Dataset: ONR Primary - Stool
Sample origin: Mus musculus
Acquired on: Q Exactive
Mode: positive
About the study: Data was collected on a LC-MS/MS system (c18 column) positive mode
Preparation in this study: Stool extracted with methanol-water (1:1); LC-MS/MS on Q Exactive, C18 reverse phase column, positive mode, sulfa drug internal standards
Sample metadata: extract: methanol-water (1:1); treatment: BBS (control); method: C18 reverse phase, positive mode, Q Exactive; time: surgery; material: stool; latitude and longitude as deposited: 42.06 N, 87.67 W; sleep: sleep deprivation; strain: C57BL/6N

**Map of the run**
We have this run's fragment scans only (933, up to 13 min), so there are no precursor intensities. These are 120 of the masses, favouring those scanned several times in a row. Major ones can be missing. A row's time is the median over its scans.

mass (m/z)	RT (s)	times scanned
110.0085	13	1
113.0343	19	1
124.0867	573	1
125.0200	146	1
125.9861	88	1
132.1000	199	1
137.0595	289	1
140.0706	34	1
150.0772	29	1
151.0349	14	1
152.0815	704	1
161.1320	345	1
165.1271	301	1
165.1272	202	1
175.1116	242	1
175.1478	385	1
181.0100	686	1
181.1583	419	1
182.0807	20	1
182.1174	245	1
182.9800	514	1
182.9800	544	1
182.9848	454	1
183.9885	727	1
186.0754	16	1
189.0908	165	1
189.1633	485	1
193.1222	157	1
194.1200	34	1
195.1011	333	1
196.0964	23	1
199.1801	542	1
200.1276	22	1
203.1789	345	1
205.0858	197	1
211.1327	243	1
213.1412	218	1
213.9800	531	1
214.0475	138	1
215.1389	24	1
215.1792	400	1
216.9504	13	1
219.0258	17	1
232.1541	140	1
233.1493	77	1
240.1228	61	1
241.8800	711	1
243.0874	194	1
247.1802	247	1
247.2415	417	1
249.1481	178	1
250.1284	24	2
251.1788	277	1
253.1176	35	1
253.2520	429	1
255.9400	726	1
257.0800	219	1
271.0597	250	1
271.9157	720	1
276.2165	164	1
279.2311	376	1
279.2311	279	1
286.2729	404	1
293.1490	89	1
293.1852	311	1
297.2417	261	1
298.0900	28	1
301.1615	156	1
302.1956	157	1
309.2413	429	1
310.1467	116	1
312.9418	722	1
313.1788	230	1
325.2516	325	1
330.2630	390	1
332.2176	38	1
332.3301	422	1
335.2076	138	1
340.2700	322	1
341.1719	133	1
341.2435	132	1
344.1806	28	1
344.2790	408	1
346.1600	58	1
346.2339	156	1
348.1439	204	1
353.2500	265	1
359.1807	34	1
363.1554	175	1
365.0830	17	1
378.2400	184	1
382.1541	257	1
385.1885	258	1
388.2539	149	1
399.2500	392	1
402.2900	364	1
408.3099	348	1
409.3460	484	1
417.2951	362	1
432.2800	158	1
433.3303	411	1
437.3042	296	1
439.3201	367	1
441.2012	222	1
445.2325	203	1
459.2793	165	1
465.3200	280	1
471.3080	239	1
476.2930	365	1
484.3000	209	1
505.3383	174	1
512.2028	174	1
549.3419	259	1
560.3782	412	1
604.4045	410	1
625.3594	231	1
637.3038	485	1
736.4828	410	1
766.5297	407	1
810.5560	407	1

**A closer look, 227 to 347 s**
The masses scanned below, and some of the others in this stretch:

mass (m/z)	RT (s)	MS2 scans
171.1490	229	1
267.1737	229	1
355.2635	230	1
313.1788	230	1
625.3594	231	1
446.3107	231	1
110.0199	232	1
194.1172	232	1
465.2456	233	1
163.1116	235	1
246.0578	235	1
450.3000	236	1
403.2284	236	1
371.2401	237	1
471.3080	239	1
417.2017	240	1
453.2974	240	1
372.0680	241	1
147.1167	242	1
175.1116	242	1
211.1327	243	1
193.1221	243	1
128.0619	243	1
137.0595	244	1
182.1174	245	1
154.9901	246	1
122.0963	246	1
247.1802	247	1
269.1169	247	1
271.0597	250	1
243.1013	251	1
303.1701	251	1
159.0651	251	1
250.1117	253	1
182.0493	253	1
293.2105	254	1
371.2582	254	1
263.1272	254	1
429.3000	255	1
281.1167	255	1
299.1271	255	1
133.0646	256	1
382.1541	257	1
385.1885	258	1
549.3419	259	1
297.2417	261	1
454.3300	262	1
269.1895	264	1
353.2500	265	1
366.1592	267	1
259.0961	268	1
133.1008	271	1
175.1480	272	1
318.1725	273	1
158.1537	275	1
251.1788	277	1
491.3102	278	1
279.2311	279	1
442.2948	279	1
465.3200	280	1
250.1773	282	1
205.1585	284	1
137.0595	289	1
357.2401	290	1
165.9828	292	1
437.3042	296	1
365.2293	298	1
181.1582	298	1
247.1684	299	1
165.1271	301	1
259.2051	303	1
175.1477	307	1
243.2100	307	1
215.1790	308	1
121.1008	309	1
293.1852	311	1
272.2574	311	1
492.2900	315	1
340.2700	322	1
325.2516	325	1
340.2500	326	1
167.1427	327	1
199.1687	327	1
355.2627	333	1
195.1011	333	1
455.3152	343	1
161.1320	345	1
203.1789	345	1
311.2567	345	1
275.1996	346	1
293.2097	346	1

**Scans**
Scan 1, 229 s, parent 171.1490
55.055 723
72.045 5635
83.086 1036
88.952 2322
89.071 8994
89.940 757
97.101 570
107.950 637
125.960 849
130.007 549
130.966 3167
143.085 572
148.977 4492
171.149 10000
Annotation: Tentatively 3-Cyclohexyl-1,1-dimethylurea, CN(C)C(=O)NC1CCCCC1 (C9H18N2O, [M+H]+).
Candidates for C9H18N2O [M+H]+, with the chance of each: 3-Cyclohexyl-1,1-dimethylurea, CN(C)C(=O)NC1CCCCC1 (0.58); other (0.42)
Fragment ions: 171.149 C9H19N2O+ (precursor); 97.101 C7H13+ loss of C2H6N2O; 89.071 C3H9N2O+ loss of C6H10; 83.086 C6H11+ loss of C3H8N2O; 72.045 C3H6NO+ loss of C6H13N; 55.055 C4H7+

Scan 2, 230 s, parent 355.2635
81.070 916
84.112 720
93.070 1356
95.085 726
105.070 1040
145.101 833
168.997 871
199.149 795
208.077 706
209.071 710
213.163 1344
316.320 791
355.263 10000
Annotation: Ion formula C24H35O2+; adduct and structure open. Class: Steroids and steroid derivatives. A better scan would help confirm this.
Candidates for C24H38O4 [M+H-2H2O]+, with the chance of each: Apocholic acid, CC(CCC(=O)O)C1CCC2=C3CCC4CC(O)CCC4(C)C3CC(O)C21C (0.22); CC(CCC(=O)O)C1CCC2C3CC(=O)C4CC(O)CCC4(C)C3CCC12C (0.07); 3a,7k-chenodeoxy-cholic-acid, CC(CCC(=O)O)C1CCC2C3C(=O)CC4CC(O)CCC4(C)C3CCC12C (0.04); other (0.67)
Fragment ions: 355.263 C24H35O2+ (precursor); 213.163 C16H21+; 199.149 C15H19+; 145.101 C11H13+; 105.070 C8H9+; 95.085 C7H11+; 93.070 C7H9+; 81.070 C6H9+

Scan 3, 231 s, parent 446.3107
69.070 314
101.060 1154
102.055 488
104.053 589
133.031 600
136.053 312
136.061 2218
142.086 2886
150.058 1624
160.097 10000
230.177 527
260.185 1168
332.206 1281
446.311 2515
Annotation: Tentatively the lipid CAR 16:1;O3 (C23H43NO7, [M+H]+). A better scan would help confirm this.
Fragment ions: 446.311 C23H44NO7+ (precursor); 332.206 C16H30NO6+; 260.185 C13H26NO4+; 160.097 C7H14NO3+; 142.086 C7H12NO2+; 102.055 C4H8NO2+; 101.060 C5H9O2+

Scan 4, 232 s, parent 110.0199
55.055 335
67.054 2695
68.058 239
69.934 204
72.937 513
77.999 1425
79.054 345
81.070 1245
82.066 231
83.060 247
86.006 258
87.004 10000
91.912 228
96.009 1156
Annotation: No confident match or formula.

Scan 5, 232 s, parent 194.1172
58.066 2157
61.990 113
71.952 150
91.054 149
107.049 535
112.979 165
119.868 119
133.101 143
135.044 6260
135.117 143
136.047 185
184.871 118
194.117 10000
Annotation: [M]+ of C11H16NO2; a weak lead is (4-carboxyphenyl)methyl-trimethylazanium, C[N+](C)(C)Cc1ccc(C(=O)O)cc1 or something close to it.
Candidates for C11H16NO2 [M]+, with the chance of each: (4-carboxyphenyl)methyl-trimethylazanium, C[N+](C)(C)Cc1ccc(C(=O)O)cc1 (0.50); (3-carboxyphenyl)methyl-trimethylazanium, C[N+](C)(C)Cc1cccc(C(=O)O)c1 (0.06); other (0.44)
Fragment ions: 194.117 C11H16NO2+ (precursor); 135.044 C8H7O2+ loss of C3H9N; 107.049 C7H7O+ loss of C4H9NO; 58.066 C3H8N+

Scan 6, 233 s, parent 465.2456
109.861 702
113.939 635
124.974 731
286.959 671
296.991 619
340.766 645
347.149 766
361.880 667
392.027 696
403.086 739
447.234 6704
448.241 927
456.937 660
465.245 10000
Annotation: Tentative composition C23H38NaO8+. Another ion of the same compound would help confirm this.
Fragment ions: 465.245 C23H38NaO8+ (precursor); 448.241 C23H37NaO7+•; 447.234 C23H36NaO7+ loss of H2O

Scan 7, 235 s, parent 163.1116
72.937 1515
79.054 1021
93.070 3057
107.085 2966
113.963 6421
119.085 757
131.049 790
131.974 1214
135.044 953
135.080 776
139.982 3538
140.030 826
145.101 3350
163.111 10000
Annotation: Ion formula C11H15O+; adduct and structure open.

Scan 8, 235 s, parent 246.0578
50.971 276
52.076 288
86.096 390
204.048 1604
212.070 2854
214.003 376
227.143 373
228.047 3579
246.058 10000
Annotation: Tentative composition C13H12NO2S+.
Fragment ions: 246.058 C13H12NO2S+ (precursor); 228.047 C13H10NOS+ loss of H2O; 212.070 C13H10NO2+ loss of H2S; 204.048 C11H10NOS+ loss of C2H2O

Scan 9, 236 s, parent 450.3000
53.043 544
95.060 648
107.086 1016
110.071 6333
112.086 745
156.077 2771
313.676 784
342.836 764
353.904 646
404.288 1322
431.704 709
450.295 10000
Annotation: By mass alone: 112.086 C5H10N3+, 110.071 C5H8N3+, 107.086 C8H11+, 95.060 C5H7N2+.

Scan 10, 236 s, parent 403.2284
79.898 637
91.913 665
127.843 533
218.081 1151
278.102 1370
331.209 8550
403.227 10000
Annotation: Likely formula C18H36O8 ([M+Na]+, ion C18H36NaO8+). A better scan would help confirm this.
Candidates for C18H36O8 [M+Na]+, with the chance of each: CCC(C)COCCOCCOCCOCCOCCOCCC(=O)O (0.27); CCCCCOCCOCCOCCOCCOCCOCCC(=O)O (0.24); other (0.49)
Fragment ions: 403.227 C18H36NaO8+ (precursor); 331.209 C15H32NaO6+ loss of C3H4O2

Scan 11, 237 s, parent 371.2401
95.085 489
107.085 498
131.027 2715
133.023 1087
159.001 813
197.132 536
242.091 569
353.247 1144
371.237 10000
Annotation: By mass alone: 107.085 C8H11+, 95.085 C7H11+.

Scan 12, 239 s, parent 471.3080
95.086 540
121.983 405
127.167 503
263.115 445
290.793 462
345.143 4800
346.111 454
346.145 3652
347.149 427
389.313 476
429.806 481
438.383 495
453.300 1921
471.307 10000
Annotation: Tentative composition C29H43O5+. A better scan would help confirm this.

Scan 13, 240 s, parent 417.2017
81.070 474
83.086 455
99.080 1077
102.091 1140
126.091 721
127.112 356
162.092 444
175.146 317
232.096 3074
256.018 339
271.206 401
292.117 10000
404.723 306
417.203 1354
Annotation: Ranked ion formulas (unconfirmed): C22H29N2O6+ 0.56. Top candidate: [M+H]+ of C22H28N2O6. Assuming C22H29N2O6+: assigned product ions: 292.117 C15H18NO5+, 271.206 C19H27O+, 232.096 C13H14NO3+, 162.092 C10H12NO+, 126.091 C7H12NO+, 102.091 C5H12NO+, 99.080 C6H11O+, 83.086 C6H11+, 81.070 C6H9+.

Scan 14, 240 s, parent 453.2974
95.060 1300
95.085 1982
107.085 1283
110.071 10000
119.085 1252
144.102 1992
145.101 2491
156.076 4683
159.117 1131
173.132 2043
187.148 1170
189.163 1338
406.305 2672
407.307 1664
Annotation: By mass alone: 173.132 C13H17+, 159.117 C12H15+, 156.076 C6H10N3O2+, 145.101 C11H13+, 144.102 C7H14NO2+, 119.085 C9H11+, 110.071 C5H8N3+, 107.085 C8H11+, 95.085 C7H11+, 95.060 C5H7N2+.

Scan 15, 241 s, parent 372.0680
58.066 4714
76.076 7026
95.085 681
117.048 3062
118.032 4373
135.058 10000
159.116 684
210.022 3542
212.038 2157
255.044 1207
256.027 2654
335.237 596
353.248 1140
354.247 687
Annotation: Likely formula C14H17N3O5S2 ([M+H]+, ion C14H18N3O5S2+). Class: Benzothiazines.
Candidates for C14H17N3O5S2 [M+H]+, with the chance of each: CC(O)CNC(=S)NC(=O)C1=C(O)c2ccccc2S(=O)(=O)N1C (in silico) (0.12); other (0.88)
Fragment ions: 256.027 C10H10NO5S+; 255.044 C10H11N2O4S+; 212.038 C9H10NO3S+; 210.022 C9H8NO3S+; 159.116 C12H15+; 135.058 C4H11N2OS+; 118.032 C4H8NOS+; 117.048 C4H9N2S+; 95.085 C7H11+; 76.076 C3H10NO+; 58.066 C3H8N+

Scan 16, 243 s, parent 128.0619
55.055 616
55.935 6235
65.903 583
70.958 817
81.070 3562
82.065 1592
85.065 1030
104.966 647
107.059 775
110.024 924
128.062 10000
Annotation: Likely inorganic or metal-containing ion. A better scan would help confirm this.

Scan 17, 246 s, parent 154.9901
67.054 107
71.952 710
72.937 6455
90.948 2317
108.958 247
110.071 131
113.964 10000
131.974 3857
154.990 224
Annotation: Likely inorganic or metal-containing ion.

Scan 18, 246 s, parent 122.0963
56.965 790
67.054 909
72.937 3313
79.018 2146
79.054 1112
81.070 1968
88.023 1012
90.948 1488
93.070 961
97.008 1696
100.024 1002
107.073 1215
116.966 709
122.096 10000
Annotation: Ion formula C8H12N+; adduct and structure open. A better scan would help confirm this.

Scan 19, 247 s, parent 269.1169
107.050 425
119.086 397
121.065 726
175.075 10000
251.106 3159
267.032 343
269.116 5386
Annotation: Ion formula C17H17O3+; adduct and structure open.
Fragment ions: 269.116 C17H17O3+ (precursor); 251.106 C17H15O2+ loss of H2O; 175.075 C11H11O2+ loss of C6H6O; 121.065 C8H9O+; 107.050 C7H7O+

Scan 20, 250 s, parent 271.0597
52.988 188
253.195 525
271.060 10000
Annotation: Tentative composition C15H11O5+. A better scan would help confirm this.

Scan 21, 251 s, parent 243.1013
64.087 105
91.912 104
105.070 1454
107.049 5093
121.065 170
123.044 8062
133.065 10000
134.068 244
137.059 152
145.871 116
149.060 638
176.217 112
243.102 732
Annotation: Neutral formula C15H14O3 ([M+H]+); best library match Equol, SMILES Oc1ccc(C2COc3cc(O)ccc3C2)cc1. No standard was run, so an isomer is possible. Belongs to Phenylpropanoids and polyketides > Isoflavonoids.
Fragment ions: 243.102 C15H15O3+ (precursor); 149.060 C9H9O2+ from *C1COc2cc(O)ccc2C1; 137.059 C8H9O2+; 133.065 C9H9O+; 123.044 C7H7O2+; 121.065 C8H9O+; 107.049 C7H7O+ hydroxybenzyl; 105.070 C8H9+

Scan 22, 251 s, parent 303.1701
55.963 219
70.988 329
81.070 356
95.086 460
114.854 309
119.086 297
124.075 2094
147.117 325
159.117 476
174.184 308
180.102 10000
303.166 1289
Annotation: Tentative composition C17H23N2O3+.
Fragment ions: 180.102 C10H14NO2+; 159.117 C12H15+; 124.075 C7H10NO+; 95.086 C7H11+

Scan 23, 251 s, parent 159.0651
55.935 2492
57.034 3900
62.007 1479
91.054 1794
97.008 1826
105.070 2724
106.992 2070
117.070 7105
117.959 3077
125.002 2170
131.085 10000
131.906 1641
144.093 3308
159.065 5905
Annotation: Tentative composition C7H11O4+. A better scan would help confirm this.

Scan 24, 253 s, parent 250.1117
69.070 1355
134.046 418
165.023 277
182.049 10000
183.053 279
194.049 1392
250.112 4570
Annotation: Tentatively N-(3-methylbut-2-enyl)-2-methylsulfanyl-7H-purin-6-amine, CSc1nc(NCC=C(C)C)c2[nH]cnc2n1 (C11H15N5S, [M+H]+).
Candidates for C11H15N5S [M+H]+, with the chance of each: N-(3-methylbut-2-enyl)-2-methylsulfanyl-7H-purin-6-amine, CSc1nc(NCC=C(C)C)c2[nH]cnc2n1 (0.62); other (0.38)
Fragment ions: 250.112 C11H16N5S+ (precursor); 194.049 C7H8N5S+ loss of C4H8; 182.049 C6H8N5S+ loss of C5H8; 134.046 C5H4N5+; 69.070 C5H9+

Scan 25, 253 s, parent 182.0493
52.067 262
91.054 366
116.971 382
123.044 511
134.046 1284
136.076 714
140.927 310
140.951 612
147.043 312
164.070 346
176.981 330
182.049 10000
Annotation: Tentatively 6-Methylthioguanine, CSc1nc(N)nc2[nH]cnc12 (C6H7N5S, [M+H]+).

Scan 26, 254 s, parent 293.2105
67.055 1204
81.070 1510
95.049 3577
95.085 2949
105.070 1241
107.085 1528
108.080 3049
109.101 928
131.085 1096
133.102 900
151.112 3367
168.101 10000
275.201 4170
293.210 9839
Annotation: Ion formula C18H29O3+; adduct and structure open. Class: Fatty Acyls.
Fragment ions: 293.210 C18H29O3+ (precursor); 275.201 C18H27O2+ loss of H2O; 151.112 C10H15O+; 133.102 C10H13+; 131.085 C10H11+; 109.101 C8H13+; 107.085 C8H11+; 105.070 C8H9+; 95.085 C7H11+; 95.049 C6H7O+; 81.070 C6H9+; 67.055 C5H7+

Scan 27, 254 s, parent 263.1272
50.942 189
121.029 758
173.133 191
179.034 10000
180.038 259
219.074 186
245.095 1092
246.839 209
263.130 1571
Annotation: Ion formula C15H19O4+; adduct and structure open.
Fragment ions: 263.130 C15H19O4+ (precursor); 179.034 C9H7O4+ loss of C6H12; 121.029 C7H5O2+

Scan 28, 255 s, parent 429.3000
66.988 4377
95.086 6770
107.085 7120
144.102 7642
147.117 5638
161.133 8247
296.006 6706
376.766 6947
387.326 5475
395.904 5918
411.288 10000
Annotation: Tentative composition C27H41O4+.
Fragment ions: 411.288 C27H39O3+ loss of H2O; 161.133 C12H17+; 147.117 C11H15+; 107.085 C8H11+; 95.086 C7H11+

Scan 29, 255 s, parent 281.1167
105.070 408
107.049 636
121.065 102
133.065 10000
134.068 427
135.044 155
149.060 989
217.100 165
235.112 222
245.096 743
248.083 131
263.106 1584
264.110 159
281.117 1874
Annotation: Ion formula C18H17O3+; adduct and structure open. Class: Furanoid lignans.
Fragment ions: 281.117 C18H17O3+ (precursor); 263.106 C18H15O2+ loss of H2O; 245.096 C18H13O+ loss of 2 H2O; 149.060 C9H9O2+; 133.065 C9H9O+; 107.049 C7H7O+; 105.070 C8H9+

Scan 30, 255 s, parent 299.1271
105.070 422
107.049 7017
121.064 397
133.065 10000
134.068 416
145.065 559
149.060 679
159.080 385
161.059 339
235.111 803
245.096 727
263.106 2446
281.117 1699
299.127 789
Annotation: Neutral formula C18H18O4 ([M+H]+); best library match Enterolactone, SMILES O=C1OCC(Cc2cccc(O)c2)C1Cc1cccc(O)c1. Belongs to Lignans, neolignans and related compounds / Furanoid lignans.
Fragment ions: 299.127 C18H19O4+ (precursor); 281.117 C18H17O3+ loss of H2O; 263.106 C18H15O2+ loss of 2 H2O; 245.096 C18H13O+ loss of 3 H2O; 235.111 C17H15O+ loss of CH2O2 + H2O; 161.059 C10H9O2+; 159.080 C11H11O+; 149.060 C9H9O2+; 145.065 C10H9O+; 133.065 C9H9O+; 121.064 C8H9O+; 107.049 C7H7O+ from *Cc1cccc(O)c1; 105.070 C8H9+

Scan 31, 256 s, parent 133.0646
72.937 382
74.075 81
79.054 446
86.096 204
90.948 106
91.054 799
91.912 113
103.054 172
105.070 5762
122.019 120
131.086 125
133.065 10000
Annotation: Ion formula C9H9O+; adduct and structure open.
Fragment ions: 133.065 C9H9O+ (precursor); 105.070 C8H9+ loss of CO; 91.054 C7H7+ loss of C2H2O; 79.054 C6H7+ loss of C3H2O

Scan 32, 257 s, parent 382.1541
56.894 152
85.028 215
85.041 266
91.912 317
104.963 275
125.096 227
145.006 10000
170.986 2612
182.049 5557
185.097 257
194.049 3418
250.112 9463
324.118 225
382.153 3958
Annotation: Likely formula C16H23N5O4S ([M+H]+, ion C16H24N5O4S+).
Candidates for C16H23N5O4S [M+H]+, with the chance of each: CSc1nc(NCC=C(C)C)c2ncn(C3OC(CO)C(O)C3O)c2n1 (0.39); C=C(C)CCNc1nc(SC)nc2c1ncn2C1OC(CO)C(O)C1O (0.13); CSc1nc2c(NCC=C(C)C)ncnc2n1C1OC(CO)C(O)C1O (0.04); other (0.44)
Fragment ions: 382.153 C16H24N5O4S+ (precursor); 250.112 C11H16N5S+; 194.049 C7H8N5S+; 182.049 C6H8N5S+; 170.986 C5H3N2O3S+; 145.006 C4H5N2O2S+

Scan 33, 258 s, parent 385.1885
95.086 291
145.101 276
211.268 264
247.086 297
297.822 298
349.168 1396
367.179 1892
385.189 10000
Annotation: Losses from the precursor: H2O to 367.179, 2 H2O to 349.168. By mass alone: 145.101 C11H13+, 95.086 C7H11+. Ranked ion formulas (unconfirmed): C25H25N2O2+ 0.30; C16H35O6P2+ 0.15.

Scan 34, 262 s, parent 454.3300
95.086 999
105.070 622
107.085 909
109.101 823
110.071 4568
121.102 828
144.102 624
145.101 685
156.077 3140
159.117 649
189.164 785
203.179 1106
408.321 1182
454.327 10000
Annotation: By mass alone: 159.117 C12H15+, 145.101 C11H13+, 144.102 C7H14NO2+, 121.102 C9H13+, 110.071 C5H8N3+, 109.101 C8H13+, 107.085 C8H11+, 105.070 C8H9+, 95.086 C7H11+.

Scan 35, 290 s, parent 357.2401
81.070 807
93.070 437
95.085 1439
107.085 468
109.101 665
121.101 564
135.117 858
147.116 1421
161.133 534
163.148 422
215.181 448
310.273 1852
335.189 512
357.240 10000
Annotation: Tentative composition C21H34NaO3+. Another ion of the same compound would help confirm this.
Fragment ions: 357.240 C21H34NaO3+ (precursor); 163.148 C12H19+; 161.133 C12H17+; 147.116 C11H15+; 135.117 C10H15+; 121.101 C9H13+; 109.101 C8H13+; 107.085 C8H11+; 95.085 C7H11+; 93.070 C7H9+; 81.070 C6H9+

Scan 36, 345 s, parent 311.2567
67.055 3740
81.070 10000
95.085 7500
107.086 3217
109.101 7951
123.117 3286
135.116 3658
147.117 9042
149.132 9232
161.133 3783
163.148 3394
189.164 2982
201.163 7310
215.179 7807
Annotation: Tentative composition C19H35O3+. A better scan would help confirm this.
Fragment ions: 215.179 C16H23+; 163.148 C12H19+; 161.133 C12H17+; 149.132 C11H17+; 147.117 C11H15+; 135.116 C10H15+; 123.117 C9H15+; 109.101 C8H13+; 107.086 C8H11+; 95.085 C7H11+; 81.070 C6H9+; 67.055 C5H7+

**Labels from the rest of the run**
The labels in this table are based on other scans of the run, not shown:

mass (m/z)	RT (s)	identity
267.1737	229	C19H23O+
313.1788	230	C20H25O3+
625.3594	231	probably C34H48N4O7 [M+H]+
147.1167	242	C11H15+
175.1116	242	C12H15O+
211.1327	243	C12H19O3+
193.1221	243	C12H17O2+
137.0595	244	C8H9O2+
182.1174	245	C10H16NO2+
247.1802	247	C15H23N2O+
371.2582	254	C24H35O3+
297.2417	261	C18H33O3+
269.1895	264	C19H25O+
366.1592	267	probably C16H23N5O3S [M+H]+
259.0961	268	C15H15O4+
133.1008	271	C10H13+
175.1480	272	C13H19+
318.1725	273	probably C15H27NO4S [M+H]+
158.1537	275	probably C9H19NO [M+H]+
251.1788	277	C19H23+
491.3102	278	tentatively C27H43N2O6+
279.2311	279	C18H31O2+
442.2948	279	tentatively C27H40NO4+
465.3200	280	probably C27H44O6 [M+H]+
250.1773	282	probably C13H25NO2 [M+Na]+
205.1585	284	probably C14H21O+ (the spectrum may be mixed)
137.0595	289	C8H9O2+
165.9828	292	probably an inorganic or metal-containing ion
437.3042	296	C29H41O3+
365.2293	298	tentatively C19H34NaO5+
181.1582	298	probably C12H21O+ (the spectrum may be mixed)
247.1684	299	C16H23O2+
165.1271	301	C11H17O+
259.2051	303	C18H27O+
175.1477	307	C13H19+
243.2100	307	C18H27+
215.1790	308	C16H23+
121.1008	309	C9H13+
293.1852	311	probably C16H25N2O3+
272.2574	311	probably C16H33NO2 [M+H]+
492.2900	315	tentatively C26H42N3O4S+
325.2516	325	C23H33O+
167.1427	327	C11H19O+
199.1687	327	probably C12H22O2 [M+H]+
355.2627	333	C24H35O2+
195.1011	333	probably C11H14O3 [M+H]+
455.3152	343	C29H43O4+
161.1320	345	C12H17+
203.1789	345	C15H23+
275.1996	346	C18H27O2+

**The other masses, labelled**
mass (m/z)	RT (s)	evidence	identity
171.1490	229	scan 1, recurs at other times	tentatively 3-Cyclohexyl-1,1-dimethylurea, C9H18N2O [M+H]+ (perhaps background, or a peak's tail)
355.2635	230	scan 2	probably C24H35O2+
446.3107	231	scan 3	tentatively CAR 16:1;O3, C23H43NO7 [M+H]+
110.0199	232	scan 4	unknown
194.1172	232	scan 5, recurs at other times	tentatively (4-carboxyphenyl)methyl-trimethylazanium or an isomer, C11H16NO2 [M]+, usually a lab contaminant (perhaps background, or a peak's tail)
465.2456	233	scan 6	tentatively C23H38NaO8+
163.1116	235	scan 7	probably C11H15O+
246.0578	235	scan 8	tentatively C13H12NO2S+
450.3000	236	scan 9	unknown
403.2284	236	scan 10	probably C18H36O8 [M+Na]+
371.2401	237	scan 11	unknown
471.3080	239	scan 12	tentatively C29H43O5+
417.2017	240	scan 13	unknown
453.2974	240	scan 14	unknown
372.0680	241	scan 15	probably C14H17N3O5S2 [M+H]+
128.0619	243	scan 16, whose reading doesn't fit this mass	unknown
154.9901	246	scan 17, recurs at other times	probably an inorganic or metal-containing ion (perhaps background, or a peak's tail)
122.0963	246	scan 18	probably C8H12N+
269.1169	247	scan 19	C17H17O3+
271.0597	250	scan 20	tentatively C15H11O5+
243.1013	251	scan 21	putatively Equol, C15H14O3 [M+H]+
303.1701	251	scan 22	tentatively C17H23N2O3+
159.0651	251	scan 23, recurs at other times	tentatively C7H11O4+ (perhaps background, or a peak's tail)
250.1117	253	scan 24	tentatively N-(3-methylbut-2-enyl)-2-methylsulfanyl-7H-purin-6-amine, C11H15N5S [M+H]+
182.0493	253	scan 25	tentatively 6-Methylthioguanine, C6H7N5S [M+H]+
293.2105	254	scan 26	C18H29O3+
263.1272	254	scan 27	C15H19O4+
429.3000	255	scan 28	tentatively C27H41O4+
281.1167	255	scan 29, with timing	probably [M+H-H2O]+ of the molecule that gives 299.1271 (putatively Enterolactone)
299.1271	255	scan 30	putatively Enterolactone, C18H18O4 [M+H]+
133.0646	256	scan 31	C9H9O+
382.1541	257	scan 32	probably C16H23N5O4S [M+H]+
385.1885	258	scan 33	unknown
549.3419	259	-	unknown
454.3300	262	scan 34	unknown
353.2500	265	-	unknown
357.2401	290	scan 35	tentatively C21H34NaO3+
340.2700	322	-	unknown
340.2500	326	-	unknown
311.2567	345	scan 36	tentatively C19H35O3+
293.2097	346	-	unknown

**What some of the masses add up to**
- At 255 s, 2 masses probably come from one molecule, putatively Enterolactone (C18H18O4): 299.1271 [M+H]+ and 281.1167 [M+H-H2O]+.